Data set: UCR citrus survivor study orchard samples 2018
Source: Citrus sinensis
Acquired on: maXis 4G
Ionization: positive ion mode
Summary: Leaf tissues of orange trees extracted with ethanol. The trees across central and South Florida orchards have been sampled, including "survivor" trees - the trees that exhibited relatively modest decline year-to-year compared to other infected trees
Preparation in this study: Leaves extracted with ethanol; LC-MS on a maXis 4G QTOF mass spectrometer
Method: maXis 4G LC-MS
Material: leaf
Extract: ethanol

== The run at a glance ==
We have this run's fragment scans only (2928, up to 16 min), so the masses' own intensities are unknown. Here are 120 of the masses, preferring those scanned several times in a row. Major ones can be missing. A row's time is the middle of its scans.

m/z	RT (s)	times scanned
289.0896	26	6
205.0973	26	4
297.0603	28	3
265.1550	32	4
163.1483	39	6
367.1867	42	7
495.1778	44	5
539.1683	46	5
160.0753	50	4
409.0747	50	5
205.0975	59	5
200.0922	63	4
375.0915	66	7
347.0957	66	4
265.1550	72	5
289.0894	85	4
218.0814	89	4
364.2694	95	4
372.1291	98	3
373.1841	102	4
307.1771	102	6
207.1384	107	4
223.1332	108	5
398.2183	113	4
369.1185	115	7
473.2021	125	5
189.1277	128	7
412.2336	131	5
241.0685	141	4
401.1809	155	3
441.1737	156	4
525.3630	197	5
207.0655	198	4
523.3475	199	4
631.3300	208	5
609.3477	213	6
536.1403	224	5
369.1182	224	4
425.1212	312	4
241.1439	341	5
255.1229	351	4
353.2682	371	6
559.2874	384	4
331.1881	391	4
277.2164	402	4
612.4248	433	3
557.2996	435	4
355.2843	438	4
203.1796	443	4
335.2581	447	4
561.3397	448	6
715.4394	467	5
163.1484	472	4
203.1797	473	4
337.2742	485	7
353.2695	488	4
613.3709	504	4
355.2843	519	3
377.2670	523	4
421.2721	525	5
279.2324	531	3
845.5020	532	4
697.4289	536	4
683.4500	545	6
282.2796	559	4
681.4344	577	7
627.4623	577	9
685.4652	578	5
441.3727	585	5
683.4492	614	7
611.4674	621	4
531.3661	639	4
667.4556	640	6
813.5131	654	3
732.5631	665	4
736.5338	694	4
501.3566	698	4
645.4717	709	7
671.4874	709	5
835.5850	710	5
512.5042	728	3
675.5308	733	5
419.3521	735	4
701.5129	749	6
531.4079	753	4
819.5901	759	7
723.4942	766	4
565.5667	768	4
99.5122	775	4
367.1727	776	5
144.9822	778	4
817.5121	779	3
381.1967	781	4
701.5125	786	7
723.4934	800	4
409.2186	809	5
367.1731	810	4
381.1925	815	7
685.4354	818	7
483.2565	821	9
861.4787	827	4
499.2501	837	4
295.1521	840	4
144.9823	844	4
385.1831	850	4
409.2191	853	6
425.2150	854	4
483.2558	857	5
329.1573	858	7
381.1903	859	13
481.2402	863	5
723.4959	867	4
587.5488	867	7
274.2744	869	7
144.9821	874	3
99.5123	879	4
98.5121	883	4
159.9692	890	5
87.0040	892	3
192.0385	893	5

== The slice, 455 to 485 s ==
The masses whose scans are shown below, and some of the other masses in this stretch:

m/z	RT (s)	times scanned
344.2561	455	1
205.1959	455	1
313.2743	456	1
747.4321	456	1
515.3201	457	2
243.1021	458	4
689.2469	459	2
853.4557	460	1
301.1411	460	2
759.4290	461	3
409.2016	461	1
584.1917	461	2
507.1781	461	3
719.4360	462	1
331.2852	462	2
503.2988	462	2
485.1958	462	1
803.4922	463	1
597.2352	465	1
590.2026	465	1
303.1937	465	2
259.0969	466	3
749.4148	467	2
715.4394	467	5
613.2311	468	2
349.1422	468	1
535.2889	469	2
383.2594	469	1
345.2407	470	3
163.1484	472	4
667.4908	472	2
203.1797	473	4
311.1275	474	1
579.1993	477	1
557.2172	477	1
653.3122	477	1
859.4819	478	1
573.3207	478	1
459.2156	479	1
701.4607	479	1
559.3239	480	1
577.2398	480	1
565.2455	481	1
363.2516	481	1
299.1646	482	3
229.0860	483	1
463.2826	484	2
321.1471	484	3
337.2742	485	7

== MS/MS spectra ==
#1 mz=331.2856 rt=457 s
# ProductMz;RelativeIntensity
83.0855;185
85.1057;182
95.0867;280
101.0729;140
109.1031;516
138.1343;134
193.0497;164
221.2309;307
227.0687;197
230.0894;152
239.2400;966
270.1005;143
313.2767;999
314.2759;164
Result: Ion formula probably C19H39O4+. Some main peaks are unassigned, so the spectrum may be mixed.

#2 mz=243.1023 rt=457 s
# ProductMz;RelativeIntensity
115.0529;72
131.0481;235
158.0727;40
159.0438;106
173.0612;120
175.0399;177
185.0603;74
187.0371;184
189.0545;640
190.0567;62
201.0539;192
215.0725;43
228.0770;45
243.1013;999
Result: Composition C15H15O3+; not identified further. This scan alone may not settle the call.
Peak assignments:
- 159.0438: C10H7O2+ (loss of C5H8O)
- 175.0399: C10H7O3+ (loss of C5H8)
- 185.0603: C12H9O2+ (loss of C3H6O)
- 189.0545: C11H9O3+ (loss of C4H6)
- 201.0539: C12H9O3+ (loss of C3H6)
- 243.1013: C15H15O3+ (precursor)
Chance of each structure for C15H16O4 [M+H-H2O]+:
- Auraptenol, C=C(C)C(O)Cc1c(OC)ccc2ccc(=O)oc12 (0.19)
- Micromarin F, COc1ccc2ccc(=O)oc2c1CC=C(C)CO (0.06)
- other (0.75)

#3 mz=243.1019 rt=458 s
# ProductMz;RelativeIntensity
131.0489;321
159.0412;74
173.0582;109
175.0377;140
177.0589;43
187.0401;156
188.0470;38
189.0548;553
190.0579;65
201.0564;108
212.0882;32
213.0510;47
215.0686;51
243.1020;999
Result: Composition C15H15O3+; not identified further. This scan alone may not settle the call.
Peak assignments:
- 131.0489: C9H7O+
- 189.0548: C11H9O3+ (loss of C4H6)
- 243.1020: C15H15O3+ (precursor)
Chance of each structure for C15H16O4 [M+H-H2O]+:
- Auraptenol, C=C(C)C(O)Cc1c(OC)ccc2ccc(=O)oc12 (0.18)
- other (0.82)

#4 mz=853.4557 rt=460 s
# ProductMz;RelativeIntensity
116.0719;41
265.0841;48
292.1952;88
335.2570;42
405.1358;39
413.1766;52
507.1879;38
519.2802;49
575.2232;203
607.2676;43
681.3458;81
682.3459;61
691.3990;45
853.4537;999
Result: No confident formula. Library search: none.

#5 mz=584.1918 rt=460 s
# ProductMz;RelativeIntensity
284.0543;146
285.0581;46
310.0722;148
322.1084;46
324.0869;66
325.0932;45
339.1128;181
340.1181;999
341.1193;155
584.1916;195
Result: Tentatively Cn1c2c(OC3c4c(ccc5ccc(=O)oc45)OC(C)(C)C3O)c(O)ccc2c(=O)c2c(O)cc3c(c21)C=CC(C)(C)O3 or a related isomer (C33H29NO9, [M+H]+). Class: Quinolines and derivatives.
Peak assignments:
- 284.0543: C15H10NO5+
- 310.0722: C17H12NO5+
- 322.1084: C19H16NO4+
- 324.0869: C18H14NO5+
- 325.0932: C15H17O8+
- 340.1181: C19H18NO5+
- 584.1916: C33H30NO9+ (precursor)
Chance of each structure for C33H29NO9 [M+H]+:
- Cn1c2c(OC3c4c(ccc5ccc(=O)oc45)OC(C)(C)C3O)c(O)ccc2c(=O)c2c(O)cc3c(c21)C=CC(C)(C)O3 (0.41)
- other (0.59)

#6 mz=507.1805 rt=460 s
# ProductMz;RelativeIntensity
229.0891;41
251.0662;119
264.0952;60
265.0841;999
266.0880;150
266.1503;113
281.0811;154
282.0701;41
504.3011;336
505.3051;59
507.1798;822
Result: Ion formula probably C30H28NaO6+. This scan alone may not settle the call.
Peak assignments:
- 265.0841: C15H14NaO3+
- 281.0811: C17H13O4+
- 507.1798: C30H28NaO6+ (precursor)

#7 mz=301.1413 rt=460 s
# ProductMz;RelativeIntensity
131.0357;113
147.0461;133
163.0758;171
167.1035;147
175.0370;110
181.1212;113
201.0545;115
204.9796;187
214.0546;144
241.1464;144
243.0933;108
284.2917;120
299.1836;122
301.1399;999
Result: Ion formula probably C16H22NaO4+.

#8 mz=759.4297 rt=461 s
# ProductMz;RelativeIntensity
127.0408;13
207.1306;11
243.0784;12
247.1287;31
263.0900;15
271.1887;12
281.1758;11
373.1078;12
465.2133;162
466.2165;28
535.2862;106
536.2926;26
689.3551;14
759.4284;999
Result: Ion formula probably C40H64NaO12+.
Peak assignments:
- 263.0900: C12H16NaO5+
- 271.1887: C13H28NaO4+
- 281.1758: C16H25O4+
- 373.1078: C23H17O5+
- 465.2133: C24H33O9+
- 535.2862: C27H44NaO9+
- 759.4284: C40H64NaO12+ (precursor)

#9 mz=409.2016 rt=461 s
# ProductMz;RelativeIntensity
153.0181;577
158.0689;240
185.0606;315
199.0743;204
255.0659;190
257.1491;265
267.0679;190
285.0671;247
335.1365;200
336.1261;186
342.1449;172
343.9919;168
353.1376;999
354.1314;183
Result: Losses from the precursor: C4H8 to 353.1376. No confident formula. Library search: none.

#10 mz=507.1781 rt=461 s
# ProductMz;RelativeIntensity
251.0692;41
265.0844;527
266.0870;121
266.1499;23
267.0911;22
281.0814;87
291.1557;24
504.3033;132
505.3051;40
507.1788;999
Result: Ion formula probably C30H28NaO6+.
Peak assignments:
- 251.0692: C16H11O3+
- 265.0844: C15H14NaO3+
- 281.0814: C17H13O4+
- 507.1788: C30H28NaO6+ (precursor)

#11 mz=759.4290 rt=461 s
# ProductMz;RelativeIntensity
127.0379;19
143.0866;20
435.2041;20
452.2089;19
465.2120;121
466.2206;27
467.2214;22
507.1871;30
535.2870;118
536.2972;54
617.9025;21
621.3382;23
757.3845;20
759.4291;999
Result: No confident formula. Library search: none.

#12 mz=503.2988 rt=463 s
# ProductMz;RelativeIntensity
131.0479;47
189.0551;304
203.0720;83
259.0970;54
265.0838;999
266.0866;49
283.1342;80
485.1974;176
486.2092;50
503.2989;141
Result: Ion formula probably C27H44NaO7+.
Peak assignments:
- 189.0551: C11H9O3+
- 259.0970: C15H15O4+
- 503.2989: C27H44NaO7+ (precursor)

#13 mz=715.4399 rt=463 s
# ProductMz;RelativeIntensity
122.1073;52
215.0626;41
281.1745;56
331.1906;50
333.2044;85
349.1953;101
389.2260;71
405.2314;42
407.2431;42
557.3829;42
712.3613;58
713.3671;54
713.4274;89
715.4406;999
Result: Ion formula probably C39H64NaO10+.

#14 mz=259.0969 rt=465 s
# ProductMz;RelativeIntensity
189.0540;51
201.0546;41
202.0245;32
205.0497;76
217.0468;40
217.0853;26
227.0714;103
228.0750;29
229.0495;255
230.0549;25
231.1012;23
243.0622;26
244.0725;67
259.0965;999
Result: C15H15O4+; most likely C15H14O4 as [M+H]+. No structure assigned.
Peak assignments:
- 189.0540: C11H9O3+ (loss of C4H6O)
- 201.0546: C12H9O3+ (loss of C3H6O)
- 205.0497: C11H9O4+ (loss of C4H6)
- 217.0853: C13H13O3+ (loss of C2H2O)
- 229.0495: C13H9O4+ (loss of C2H6)
- 231.1012: C14H15O3+ (loss of CO)
- 244.0725: C14H12O4+•
- 259.0965: C15H15O4+ (precursor)
Chance of each structure for C15H14O4 [M+H]+:
- Xanthoxyletin, COc1c2c(cc3oc(=O)ccc13)OC(C)(C)C=C2 (0.24)
- 5-Methoxyseselin, COc1cc2c(c3oc(=O)ccc13)C=CC(C)(C)O2 (0.07)
- other (0.69)

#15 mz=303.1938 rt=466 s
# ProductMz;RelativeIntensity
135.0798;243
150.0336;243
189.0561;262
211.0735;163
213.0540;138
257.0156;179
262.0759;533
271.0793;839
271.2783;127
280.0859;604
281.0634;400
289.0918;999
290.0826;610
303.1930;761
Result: Ion formula probably C17H28NaO3+. This scan alone may not settle the call. Some main peaks are unassigned, so the spectrum may be mixed.

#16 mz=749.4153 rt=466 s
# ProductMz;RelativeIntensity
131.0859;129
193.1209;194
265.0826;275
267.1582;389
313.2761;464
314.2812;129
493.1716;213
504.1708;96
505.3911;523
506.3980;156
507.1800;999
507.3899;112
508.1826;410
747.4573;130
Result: Low-mass fragments fit 131.0859 C10H11+. No confident formula. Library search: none.

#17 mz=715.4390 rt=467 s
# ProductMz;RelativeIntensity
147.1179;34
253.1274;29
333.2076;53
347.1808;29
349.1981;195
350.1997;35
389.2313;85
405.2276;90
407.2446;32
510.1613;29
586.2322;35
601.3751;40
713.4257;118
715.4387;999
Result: Ion formula probably C39H64NaO10+.
Peak assignments:
- 253.1274: C10H21O7+
- 347.1808: C27H23+
- 349.1981: C18H30NaO5+
- 405.2276: C23H33O6+
- 601.3751: C35H53O8+
- 715.4387: C39H64NaO10+ (precursor)

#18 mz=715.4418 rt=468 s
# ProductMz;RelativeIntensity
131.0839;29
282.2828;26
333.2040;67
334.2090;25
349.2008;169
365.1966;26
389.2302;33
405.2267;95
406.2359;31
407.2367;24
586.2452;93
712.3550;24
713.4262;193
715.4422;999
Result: Ion formula probably C39H64NaO10+. This scan alone may not settle the call.
Peak assignments:
- 333.2040: C18H30NaO4+
- 349.2008: C20H29O5+
- 365.1966: C20H29O6+
- 389.2302: C21H34NaO5+
- 405.2267: C23H33O6+
- 406.2359: C23H34O6+•
- 715.4422: C39H64NaO10+ (precursor)

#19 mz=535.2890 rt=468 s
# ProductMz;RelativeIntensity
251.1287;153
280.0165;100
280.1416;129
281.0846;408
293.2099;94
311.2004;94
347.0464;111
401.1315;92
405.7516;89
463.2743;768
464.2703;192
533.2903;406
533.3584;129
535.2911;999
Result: No confident formula. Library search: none.

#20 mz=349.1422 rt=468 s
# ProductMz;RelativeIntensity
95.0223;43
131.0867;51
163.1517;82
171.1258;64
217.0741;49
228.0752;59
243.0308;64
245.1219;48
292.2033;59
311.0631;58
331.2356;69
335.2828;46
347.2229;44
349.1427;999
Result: Ion formula probably C20H22NaO4+. This scan alone may not settle the call.

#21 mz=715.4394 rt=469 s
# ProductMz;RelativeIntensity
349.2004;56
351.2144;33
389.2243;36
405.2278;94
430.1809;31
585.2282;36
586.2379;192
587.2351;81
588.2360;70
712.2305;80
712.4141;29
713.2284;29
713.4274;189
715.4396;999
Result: Ion formula probably C39H64NaO10+. This scan alone may not settle the call.

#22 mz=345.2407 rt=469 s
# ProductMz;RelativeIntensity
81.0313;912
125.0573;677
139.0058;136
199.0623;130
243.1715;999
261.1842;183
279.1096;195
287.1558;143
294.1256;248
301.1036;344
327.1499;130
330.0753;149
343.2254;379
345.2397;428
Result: Ion formula probably C20H34NaO3+.

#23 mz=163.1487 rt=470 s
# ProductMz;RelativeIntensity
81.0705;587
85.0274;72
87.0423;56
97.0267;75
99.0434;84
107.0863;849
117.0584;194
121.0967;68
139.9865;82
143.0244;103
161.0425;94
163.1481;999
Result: Composition C12H19+; not identified further. This scan alone may not settle the call.
Peak assignments:
- 81.0705: C6H9+ (loss of C6H10)
- 107.0863: C8H11+ (loss of C4H8)
- 163.1481: C12H19+ (precursor)

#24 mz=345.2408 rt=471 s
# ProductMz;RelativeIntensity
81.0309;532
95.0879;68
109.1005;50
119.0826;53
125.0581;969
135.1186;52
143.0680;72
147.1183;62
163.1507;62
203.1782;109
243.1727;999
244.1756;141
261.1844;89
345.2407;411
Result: Ion formula probably C20H34NaO3+. This scan alone may not settle the call.
Peak assignments:
- 81.0309: C3H6NaO+
- 109.1005: C8H13+
- 125.0581: C5H10NaO2+
- 143.0680: C5H12NaO3+
- 243.1727: C15H24NaO+
- 261.1844: C17H25O2+
- 345.2407: C20H34NaO3+ (precursor)

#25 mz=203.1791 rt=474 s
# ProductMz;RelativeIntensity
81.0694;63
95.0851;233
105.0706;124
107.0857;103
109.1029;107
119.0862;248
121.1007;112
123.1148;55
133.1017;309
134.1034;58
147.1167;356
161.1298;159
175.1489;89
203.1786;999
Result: Composition C15H23+; not identified further.
Peak assignments:
- 81.0694: C6H9+
- 95.0851: C7H11+
- 105.0706: C8H9+ (loss of C7H14)
- 107.0857: C8H11+ (loss of C7H12)
- 119.0862: C9H11+ (loss of C6H12)
- 121.1007: C9H13+ (loss of C6H10)
- 133.1017: C10H13+ (loss of C5H10)
- 147.1167: C11H15+ (loss of C4H8)
- 175.1489: C13H19+ (loss of C2H4)
- 203.1786: C15H23+ (precursor)

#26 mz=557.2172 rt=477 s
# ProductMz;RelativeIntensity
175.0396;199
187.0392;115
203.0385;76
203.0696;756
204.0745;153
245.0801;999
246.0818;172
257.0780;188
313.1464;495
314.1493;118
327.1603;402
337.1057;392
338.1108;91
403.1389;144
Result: C33H33O8+; most likely C33H32O8 as [M+H]+. No structure assigned.
Peak assignments:
- 175.0396: C10H7O3+
- 187.0392: C11H7O3+
- 203.0696: C12H11O3+
- 245.0801: C14H13O4+
- 327.1603: C20H23O4+
- 337.1057: C20H17O5+
- 403.1389: C21H23O8+
Chance of each structure for C33H32O8 [M+H]+:
- C=CC(C)(C)c1c2c(c(OC3c4c(ccc5ccc(=O)oc45)OC(C)(C)C3O)c3ccc(=O)oc13)C=CC(C)(C)O2 (0.17)
- other (0.83)

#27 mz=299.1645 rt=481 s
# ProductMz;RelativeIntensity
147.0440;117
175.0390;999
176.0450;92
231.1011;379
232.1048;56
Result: C19H23O3+; most likely C19H22O3 as [M+H]+. No structure assigned.
Peak assignments:
- 147.0440: C9H7O2+
- 175.0390: C10H7O3+
- 231.1011: C14H15O3+ (loss of C5H8)
Chance of each structure for C19H22O3 [M+H]+:
- 8-(3',3'-dimethylallyl)-7-(3',3'-dimethylallyloxy)coumarin, CC(C)=CCOc1ccc2ccc(=O)oc2c1CC=C(C)C (0.26)
- 7-(3-methylbut-2-enoxy)-6-(3-methylbut-2-enyl)chromen-2-one, CC(C)=CCOc1cc2oc(=O)ccc2cc1CC=C(C)C (0.04)
- other (0.70)

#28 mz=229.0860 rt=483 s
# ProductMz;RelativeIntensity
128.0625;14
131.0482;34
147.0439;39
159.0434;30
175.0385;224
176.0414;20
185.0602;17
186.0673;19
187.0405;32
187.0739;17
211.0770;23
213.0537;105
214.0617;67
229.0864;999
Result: Composition C14H13O3+; not identified further.
Peak assignments:
- 131.0482: C9H7O+ (loss of C5H6O2)
- 147.0439: C9H7O2+ (loss of C5H6O)
- 159.0434: C10H7O2+ (loss of C4H6O)
- 175.0385: C10H7O3+ (loss of C4H6)
- 185.0602: C12H9O2+ (loss of C2H4O)
- 213.0537: C13H9O3+ (loss of CH4)
- 214.0617: C13H10O3+•
- 229.0864: C14H13O3+ (precursor)

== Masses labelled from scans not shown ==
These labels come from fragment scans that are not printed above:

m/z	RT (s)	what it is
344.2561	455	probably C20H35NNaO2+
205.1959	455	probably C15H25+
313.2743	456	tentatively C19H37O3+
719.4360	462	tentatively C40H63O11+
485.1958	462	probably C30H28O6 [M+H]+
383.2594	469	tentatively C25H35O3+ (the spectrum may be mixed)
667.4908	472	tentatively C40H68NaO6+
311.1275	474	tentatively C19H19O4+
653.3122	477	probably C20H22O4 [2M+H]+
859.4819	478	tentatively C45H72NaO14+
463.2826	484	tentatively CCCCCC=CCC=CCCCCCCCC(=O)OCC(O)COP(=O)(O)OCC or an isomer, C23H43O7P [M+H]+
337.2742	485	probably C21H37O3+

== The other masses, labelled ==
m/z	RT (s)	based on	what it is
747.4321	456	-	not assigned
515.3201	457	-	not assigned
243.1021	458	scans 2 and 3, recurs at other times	probably C15H15O3+ (perhaps background, or a peak's tail)
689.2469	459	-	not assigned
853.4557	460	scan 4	not assigned
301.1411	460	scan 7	tentatively C16H22NaO4+
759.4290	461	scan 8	tentatively C40H64NaO12+
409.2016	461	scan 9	not assigned
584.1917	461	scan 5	tentatively Cn1c2c(OC3c4c(ccc5ccc(=O)oc45)OC(C)(C)C3O)c(O)ccc2c(=O)c2c(O)cc3c(c21)C=CC(C)(C)O3 or an isomer, C33H29NO9 [M+H]+
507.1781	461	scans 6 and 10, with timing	probably [M+Na]+ of the molecule that gives 485.1958 (C30H28O6)
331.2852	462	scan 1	tentatively C19H39O4+ (the spectrum may be mixed)
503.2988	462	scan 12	tentatively C27H44NaO7+
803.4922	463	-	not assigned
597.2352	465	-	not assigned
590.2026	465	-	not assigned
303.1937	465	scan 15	tentatively C17H28NaO3+ (the spectrum may be mixed)
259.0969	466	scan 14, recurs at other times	probably C15H14O4 [M+H]+ (perhaps background, or a peak's tail)
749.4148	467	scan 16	not assigned
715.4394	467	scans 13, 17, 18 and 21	tentatively C39H64NaO10+
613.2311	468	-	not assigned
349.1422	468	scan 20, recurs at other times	tentatively C20H22NaO4+ (perhaps background, or a peak's tail)
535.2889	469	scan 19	not assigned
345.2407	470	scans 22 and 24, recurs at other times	tentatively C20H34NaO3+ (perhaps background, or a peak's tail)
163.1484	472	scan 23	probably C12H19+
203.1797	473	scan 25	C15H23+
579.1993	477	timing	probably [M+Na]+ of the molecule that gives 557.2172 (C33H32O8)
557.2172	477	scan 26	probably C33H32O8 [M+H]+
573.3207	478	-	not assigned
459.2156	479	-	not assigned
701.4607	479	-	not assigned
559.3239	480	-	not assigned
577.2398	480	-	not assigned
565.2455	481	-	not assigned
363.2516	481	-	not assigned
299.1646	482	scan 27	probably C19H22O3 [M+H]+
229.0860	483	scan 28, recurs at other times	C14H13O3+ (perhaps background, or a peak's tail)
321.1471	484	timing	probably [M+Na]+ of the molecule that gives 299.1646 (C19H22O3)

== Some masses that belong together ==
- At 462 s, 2 masses probably come from one molecule, C30H28O6: 485.1958 [M+H]+ and 507.1781 [M+Na]+.
- At 477 s, 2 masses probably come from one molecule, C33H32O8: 557.2172 [M+H]+ and 579.1993 [M+Na]+.
- At 482 s, 2 masses probably come from one molecule, C19H22O3: 299.1646 [M+H]+ and 321.1471 [M+Na]+.